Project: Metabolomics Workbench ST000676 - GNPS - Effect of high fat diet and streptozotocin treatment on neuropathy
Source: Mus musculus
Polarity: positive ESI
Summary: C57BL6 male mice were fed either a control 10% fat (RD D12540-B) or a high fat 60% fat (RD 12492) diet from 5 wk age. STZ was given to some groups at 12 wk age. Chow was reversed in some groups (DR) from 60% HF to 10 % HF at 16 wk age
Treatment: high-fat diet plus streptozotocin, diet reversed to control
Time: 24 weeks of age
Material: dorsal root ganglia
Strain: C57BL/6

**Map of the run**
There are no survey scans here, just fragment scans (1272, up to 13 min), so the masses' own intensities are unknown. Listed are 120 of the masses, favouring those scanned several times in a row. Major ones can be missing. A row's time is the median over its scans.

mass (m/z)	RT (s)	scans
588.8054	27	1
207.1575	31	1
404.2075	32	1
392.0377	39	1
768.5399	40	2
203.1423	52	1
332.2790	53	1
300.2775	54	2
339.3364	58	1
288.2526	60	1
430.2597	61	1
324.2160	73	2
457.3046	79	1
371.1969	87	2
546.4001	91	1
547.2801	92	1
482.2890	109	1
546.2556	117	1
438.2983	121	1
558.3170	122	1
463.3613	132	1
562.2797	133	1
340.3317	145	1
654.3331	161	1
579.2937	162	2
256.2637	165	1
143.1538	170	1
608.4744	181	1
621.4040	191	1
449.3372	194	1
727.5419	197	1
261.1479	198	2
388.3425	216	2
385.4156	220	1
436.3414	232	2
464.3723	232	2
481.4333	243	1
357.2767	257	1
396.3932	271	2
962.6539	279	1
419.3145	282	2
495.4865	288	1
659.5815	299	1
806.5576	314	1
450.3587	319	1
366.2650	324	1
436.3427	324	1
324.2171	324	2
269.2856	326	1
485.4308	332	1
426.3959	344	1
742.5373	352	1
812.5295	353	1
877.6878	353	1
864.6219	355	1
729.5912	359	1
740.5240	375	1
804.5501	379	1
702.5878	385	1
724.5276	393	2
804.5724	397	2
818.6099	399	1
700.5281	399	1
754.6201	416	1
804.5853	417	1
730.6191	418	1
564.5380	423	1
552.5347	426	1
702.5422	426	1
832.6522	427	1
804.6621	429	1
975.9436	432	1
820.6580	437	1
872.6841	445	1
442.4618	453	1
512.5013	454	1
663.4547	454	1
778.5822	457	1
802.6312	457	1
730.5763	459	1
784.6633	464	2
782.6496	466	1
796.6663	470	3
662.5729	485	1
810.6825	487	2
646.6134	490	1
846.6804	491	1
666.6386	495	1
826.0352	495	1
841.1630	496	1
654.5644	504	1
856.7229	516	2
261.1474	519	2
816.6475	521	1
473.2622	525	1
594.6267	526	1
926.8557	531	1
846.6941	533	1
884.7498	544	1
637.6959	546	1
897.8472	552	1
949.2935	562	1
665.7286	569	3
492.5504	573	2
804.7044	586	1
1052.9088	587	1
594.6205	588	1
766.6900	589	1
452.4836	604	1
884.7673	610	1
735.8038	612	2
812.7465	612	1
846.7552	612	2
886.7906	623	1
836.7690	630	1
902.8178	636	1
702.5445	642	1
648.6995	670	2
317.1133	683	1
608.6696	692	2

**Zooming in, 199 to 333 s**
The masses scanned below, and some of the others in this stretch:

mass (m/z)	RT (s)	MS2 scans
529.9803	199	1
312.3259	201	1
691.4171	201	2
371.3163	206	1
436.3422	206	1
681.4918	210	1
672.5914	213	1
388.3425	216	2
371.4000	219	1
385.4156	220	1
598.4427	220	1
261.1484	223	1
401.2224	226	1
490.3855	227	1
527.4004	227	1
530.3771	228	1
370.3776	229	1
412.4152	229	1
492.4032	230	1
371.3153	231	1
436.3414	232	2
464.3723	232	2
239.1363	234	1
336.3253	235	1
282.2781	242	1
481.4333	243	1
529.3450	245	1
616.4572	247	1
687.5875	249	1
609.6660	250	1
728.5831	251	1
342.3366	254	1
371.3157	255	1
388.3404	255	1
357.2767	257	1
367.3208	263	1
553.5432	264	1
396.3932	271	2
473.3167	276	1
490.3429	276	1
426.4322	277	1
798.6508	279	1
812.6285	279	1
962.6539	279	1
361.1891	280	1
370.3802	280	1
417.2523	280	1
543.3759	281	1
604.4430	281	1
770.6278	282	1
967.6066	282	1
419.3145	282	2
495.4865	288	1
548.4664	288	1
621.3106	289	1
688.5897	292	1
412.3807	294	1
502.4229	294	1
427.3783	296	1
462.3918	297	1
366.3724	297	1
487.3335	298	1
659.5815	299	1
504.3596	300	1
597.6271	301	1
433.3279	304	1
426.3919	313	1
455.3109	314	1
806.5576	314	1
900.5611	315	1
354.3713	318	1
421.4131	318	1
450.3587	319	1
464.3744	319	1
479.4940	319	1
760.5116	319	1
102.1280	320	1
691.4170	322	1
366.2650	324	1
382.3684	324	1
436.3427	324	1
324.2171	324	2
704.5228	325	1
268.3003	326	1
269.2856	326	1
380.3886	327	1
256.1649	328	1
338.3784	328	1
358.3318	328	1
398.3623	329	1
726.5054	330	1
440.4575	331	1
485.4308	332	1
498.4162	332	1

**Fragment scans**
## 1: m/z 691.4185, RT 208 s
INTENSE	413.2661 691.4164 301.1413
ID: Ion formula probably C40H60NaO8+. This scan alone may not settle the call.

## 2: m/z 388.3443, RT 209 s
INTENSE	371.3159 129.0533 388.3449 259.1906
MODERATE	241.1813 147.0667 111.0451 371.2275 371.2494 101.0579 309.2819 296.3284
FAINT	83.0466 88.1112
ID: Ion formula probably C22H46NO4+. Another ion of the same compound would help confirm this.

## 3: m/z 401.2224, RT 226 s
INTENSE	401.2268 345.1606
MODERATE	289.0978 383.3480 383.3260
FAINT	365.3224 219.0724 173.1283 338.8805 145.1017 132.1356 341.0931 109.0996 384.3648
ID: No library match. No formula scored well. Losses from the precursor: C4H8 to 345.1606. Small ions: 145.1017 C11H13+.

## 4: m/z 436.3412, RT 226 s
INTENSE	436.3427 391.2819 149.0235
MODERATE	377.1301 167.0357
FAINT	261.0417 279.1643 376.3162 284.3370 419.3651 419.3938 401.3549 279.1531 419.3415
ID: Ion formula probably C26H46NO4+. This scan alone may not settle the call.
Chance of each structure for C26H42O4 [M+NH4]+: Dinonyl phthalate, CCCCCCCCCOC(=O)c1ccccc1C(=O)OCCCCCCCCC, p=0.08 | 2-octadecoxycarbonylbenzoic acid, CCCCCCCCCCCCCCCCCCOC(=O)c1ccccc1C(=O)O, p=0.06 | Octyl decyl phthalate, CCCCCCCCCCOC(=O)c1ccccc1C(=O)OCCCCCCCC, p=0.04 | not listed, p=0.82

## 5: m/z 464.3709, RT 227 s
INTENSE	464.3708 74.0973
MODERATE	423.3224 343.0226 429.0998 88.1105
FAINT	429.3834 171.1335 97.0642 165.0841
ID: Ion formula probably C28H50NO4+. This scan alone may not settle the call.

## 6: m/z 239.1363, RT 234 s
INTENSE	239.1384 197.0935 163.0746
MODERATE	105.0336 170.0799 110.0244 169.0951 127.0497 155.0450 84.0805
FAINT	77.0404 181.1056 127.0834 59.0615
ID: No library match. No formula scored well. Small ions: 84.0805 C5H10N+, 59.0615 C2H7N2+. Often a marker: 84.0805 (lysine or pipecolate immonium); isomers are possible.

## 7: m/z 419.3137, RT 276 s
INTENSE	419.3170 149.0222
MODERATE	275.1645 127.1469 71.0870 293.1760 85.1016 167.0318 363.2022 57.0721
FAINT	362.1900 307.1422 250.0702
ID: [M+H]+ of C26H42O4; probably Diisononyl phthalate, CC(C)CCCCCCOC(=O)c1ccccc1C(=O)OCCCCCCC(C)C or a near isomer. Likely class: Benzene and substituted derivatives.

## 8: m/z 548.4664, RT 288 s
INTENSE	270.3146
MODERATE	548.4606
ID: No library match. Formula candidates: C34H62NO4+, score 0.48.

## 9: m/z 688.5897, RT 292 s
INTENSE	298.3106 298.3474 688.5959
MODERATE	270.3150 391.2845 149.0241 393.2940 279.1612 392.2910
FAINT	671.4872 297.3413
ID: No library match. Formula candidates: C43H78NO5+, score 0.52.

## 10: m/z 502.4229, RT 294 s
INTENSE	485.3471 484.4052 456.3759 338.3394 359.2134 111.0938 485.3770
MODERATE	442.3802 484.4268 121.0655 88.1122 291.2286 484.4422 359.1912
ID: Ion formula probably C32H56NO3+. This scan alone may not settle the call.

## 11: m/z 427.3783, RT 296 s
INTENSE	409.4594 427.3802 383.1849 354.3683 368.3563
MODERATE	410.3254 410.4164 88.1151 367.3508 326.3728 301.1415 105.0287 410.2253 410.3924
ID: Ion formula probably C26H51O4+. This scan alone may not settle the call.

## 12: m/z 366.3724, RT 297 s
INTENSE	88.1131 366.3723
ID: [M+H]+ of C24H47NO; a weak lead is N-pentylnonadec-9-enamide, CCCCCCCCCC=CCCCCCCCC(=O)NCCCCC or something close to it. This scan alone may not settle the call.
Chance of each structure for C24H47NO [M+H]+: N-pentylnonadec-9-enamide, CCCCCCCCCC=CCCCCCCCC(=O)NCCCCC, p=0.14 | not listed, p=0.86

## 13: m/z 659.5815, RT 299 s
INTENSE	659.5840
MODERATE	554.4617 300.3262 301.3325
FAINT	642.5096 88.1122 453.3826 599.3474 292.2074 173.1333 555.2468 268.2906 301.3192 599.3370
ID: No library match. No formula scored well. Small ions: 173.1333 C13H17+, 88.1122 C5H14N+.

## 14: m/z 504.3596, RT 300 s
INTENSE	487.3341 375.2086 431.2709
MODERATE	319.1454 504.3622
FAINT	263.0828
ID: Ion formula probably C30H51NO3P+. Another ion of the same compound would help confirm this.

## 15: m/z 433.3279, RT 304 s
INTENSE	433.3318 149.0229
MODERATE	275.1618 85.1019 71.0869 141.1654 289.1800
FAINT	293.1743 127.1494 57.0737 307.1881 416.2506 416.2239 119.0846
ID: C27H45O4+; most likely C27H44O4 as [M+H]+. No structure assigned. This scan alone may not settle the call.

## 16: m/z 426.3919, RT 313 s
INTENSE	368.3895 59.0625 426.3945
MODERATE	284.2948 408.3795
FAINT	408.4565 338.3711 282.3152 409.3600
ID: Ion formula probably C26H52NO3+.

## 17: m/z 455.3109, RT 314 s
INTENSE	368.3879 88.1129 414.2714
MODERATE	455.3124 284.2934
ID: Composition C27H44NaO4+; not identified further. Another ion of the same compound would help confirm this. Some main peaks are unassigned, so the spectrum may be mixed.

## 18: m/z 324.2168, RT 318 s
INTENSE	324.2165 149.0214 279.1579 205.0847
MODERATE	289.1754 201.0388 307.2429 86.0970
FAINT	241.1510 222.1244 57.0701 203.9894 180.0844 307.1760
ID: Ion formula probably C18H30NO4+. This scan alone may not settle the call.

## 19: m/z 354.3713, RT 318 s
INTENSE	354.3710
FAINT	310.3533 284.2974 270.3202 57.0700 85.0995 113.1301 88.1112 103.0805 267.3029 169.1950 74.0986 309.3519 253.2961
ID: Composition C23H48NO+; not identified further. This scan alone may not settle the call.

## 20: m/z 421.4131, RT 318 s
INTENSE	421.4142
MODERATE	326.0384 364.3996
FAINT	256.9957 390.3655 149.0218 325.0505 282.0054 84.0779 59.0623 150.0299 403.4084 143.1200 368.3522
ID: Ion formula probably C27H53N2O+. This scan alone may not settle the call.

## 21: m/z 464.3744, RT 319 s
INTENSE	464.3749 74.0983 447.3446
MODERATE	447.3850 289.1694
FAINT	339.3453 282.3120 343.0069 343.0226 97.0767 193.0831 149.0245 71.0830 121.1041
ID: Ion formula probably C28H50NO4+. This scan alone may not settle the call.

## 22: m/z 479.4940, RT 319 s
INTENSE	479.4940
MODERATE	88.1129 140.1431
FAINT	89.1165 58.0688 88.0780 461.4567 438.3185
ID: Ion formula probably C31H63N2O+.

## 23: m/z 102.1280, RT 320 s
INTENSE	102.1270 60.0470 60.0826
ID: Ion formula probably C6H16N+.

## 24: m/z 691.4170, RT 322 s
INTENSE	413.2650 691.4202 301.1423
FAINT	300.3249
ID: Ion formula probably C40H60NaO8+. This scan alone may not settle the call.

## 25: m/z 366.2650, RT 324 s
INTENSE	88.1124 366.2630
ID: Ion formula probably C21H36NO4+.

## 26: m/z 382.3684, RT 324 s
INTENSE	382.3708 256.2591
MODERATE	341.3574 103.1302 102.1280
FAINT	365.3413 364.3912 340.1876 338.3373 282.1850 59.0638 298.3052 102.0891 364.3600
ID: Ion formula probably C24H48NO2+.

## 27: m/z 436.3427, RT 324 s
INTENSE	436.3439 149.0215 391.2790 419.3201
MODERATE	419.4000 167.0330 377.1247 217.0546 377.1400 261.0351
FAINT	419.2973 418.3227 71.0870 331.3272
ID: Composition C26H46NO4+; not identified further. This scan alone may not settle the call.

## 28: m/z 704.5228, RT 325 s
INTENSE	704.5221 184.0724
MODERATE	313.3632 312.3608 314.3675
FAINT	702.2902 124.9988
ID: Lipid: PC 30:1 (C38H74NO8P, [M+H]+).

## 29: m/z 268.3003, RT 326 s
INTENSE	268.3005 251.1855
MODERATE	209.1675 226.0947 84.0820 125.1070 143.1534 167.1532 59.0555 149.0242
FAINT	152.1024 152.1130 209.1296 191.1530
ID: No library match. No formula scored well.

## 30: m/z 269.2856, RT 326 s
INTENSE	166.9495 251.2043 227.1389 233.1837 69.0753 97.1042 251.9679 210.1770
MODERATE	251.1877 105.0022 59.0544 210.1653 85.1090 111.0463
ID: Ion formula probably C18H37O+. This scan alone may not settle the call.

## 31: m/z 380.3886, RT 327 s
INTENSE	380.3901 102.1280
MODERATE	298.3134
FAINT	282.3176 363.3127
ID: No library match. Formula candidates: C25H50NO+, score 0.16. Small ions: 102.1280 C6H16N+.

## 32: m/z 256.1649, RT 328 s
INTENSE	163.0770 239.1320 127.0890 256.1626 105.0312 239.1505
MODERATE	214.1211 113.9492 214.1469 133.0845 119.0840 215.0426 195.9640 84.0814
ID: Ion formula probably C12H22N3O3+. Another ion of the same compound would help confirm this. Some main peaks are unassigned, so the spectrum may be mixed.

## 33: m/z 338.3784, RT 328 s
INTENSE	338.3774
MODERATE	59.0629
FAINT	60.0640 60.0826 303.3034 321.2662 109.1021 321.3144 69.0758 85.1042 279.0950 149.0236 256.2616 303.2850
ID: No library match. No formula scored well. Small ions: 109.1021 C8H13+.

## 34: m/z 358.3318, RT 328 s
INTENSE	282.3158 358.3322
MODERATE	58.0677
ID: Ion formula probably C21H44NO3+.

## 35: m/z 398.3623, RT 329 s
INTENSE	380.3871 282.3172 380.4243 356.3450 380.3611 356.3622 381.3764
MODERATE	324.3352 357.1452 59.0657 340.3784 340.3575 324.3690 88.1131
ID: Composition C24H48NO3+; not identified further. This scan alone may not settle the call.

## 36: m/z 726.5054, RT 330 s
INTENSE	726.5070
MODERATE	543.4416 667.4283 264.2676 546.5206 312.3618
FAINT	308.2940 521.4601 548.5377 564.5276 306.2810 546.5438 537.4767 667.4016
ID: Appears at about the same time as scan 28, and the two masses fit one molecule, C38H74NO8P, as [M+H]+ there and [M+Na]+ here. Likely the lipid PC 30:1 (C38H74NO8P, [M+Na]+). This scan alone may not settle the call.

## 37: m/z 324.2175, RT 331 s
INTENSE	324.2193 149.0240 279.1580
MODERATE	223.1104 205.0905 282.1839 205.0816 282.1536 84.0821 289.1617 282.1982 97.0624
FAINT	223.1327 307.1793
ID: Ion formula probably C18H30NO4+. This scan alone may not settle the call.

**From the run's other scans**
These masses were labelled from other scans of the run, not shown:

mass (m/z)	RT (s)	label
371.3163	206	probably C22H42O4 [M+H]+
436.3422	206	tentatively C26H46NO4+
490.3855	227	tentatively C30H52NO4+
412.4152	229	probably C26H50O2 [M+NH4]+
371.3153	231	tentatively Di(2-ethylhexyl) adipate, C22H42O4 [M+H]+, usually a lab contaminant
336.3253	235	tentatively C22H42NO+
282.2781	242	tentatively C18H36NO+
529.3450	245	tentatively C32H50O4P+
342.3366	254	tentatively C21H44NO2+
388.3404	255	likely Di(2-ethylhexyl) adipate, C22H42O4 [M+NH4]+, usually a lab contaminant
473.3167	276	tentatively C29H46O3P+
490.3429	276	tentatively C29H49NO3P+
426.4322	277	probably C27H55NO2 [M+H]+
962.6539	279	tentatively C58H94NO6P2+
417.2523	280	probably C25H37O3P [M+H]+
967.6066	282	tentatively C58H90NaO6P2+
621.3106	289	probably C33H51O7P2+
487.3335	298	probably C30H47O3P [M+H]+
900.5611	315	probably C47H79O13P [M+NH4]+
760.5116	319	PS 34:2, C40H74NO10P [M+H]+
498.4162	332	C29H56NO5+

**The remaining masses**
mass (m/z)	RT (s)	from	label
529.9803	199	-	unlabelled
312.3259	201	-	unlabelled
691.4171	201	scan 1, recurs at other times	tentatively C40H60NaO8+ (perhaps background, or a peak's tail)
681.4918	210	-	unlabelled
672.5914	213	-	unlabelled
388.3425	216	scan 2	tentatively C22H46NO4+
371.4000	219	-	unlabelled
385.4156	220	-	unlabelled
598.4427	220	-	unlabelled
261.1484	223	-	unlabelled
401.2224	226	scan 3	unlabelled
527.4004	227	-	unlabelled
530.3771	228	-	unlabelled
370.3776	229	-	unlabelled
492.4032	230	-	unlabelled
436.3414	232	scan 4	tentatively C26H46NO4+
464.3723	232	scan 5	tentatively C28H50NO4+
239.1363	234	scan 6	unlabelled
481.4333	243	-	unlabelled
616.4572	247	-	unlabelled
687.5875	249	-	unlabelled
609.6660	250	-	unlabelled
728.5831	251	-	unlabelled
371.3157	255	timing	probably [M+H]+ of the molecule that gives 388.3404 (likely Di(2-ethylhexyl) adipate), usually a lab contaminant
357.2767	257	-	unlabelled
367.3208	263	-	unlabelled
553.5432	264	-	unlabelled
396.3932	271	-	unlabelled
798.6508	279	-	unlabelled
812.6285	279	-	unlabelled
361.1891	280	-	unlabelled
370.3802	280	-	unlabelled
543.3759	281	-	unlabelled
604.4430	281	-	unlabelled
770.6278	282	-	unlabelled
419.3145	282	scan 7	likely Diisononyl phthalate or an isomer, C26H42O4 [M+H]+, usually a lab contaminant
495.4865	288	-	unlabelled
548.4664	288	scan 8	unlabelled
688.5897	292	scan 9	unlabelled
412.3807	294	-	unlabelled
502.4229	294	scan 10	tentatively C32H56NO3+
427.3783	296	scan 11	tentatively C26H51O4+
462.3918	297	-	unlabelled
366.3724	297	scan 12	tentatively N-pentylnonadec-9-enamide or an isomer, C24H47NO [M+H]+
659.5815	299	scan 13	unlabelled
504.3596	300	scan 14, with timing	probably [M+NH4]+ of the molecule that gives 487.3335 (C30H47O3P)
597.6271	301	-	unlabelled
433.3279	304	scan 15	probably C27H44O4 [M+H]+
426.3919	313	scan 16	tentatively C26H52NO3+
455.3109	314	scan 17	probably C27H44NaO4+ (the spectrum may be mixed)
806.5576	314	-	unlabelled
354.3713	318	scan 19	probably C23H48NO+
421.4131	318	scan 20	tentatively C27H53N2O+
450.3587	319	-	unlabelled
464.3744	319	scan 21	tentatively C28H50NO4+
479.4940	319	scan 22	tentatively C31H63N2O+
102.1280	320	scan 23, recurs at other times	tentatively C6H16N+ (perhaps background, or a peak's tail)
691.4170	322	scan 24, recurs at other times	tentatively C40H60NaO8+ (perhaps background, or a peak's tail)
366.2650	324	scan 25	tentatively C21H36NO4+
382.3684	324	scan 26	tentatively C24H48NO2+
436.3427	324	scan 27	probably C26H46NO4+
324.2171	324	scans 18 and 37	tentatively C18H30NO4+
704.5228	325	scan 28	PC 30:1, C38H74NO8P [M+H]+
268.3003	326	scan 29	unlabelled
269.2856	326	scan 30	tentatively C18H37O+
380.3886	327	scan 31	unlabelled
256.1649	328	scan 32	tentatively C12H22N3O3+ (the spectrum may be mixed)
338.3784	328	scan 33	unlabelled
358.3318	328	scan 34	tentatively C21H44NO3+
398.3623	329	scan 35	probably C24H48NO3+
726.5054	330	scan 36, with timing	probably [M+Na]+ of the molecule that gives 704.5228 (PC 30:1)
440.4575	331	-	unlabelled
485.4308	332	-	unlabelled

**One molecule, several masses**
- At 255 s, 2 masses probably come from one molecule, likely Di(2-ethylhexyl) adipate (C22H42O4), usually a lab contaminant: 388.3404 [M+NH4]+ and 371.3157 [M+H]+.
- At 298 s, 2 masses probably come from one molecule, C30H47O3P: 487.3335 [M+H]+ and 504.3596 [M+NH4]+.
- At 325 s, 2 masses probably come from one molecule, PC 30:1 (C38H74NO8P): 704.5228 [M+H]+ and 726.5054 [M+Na]+.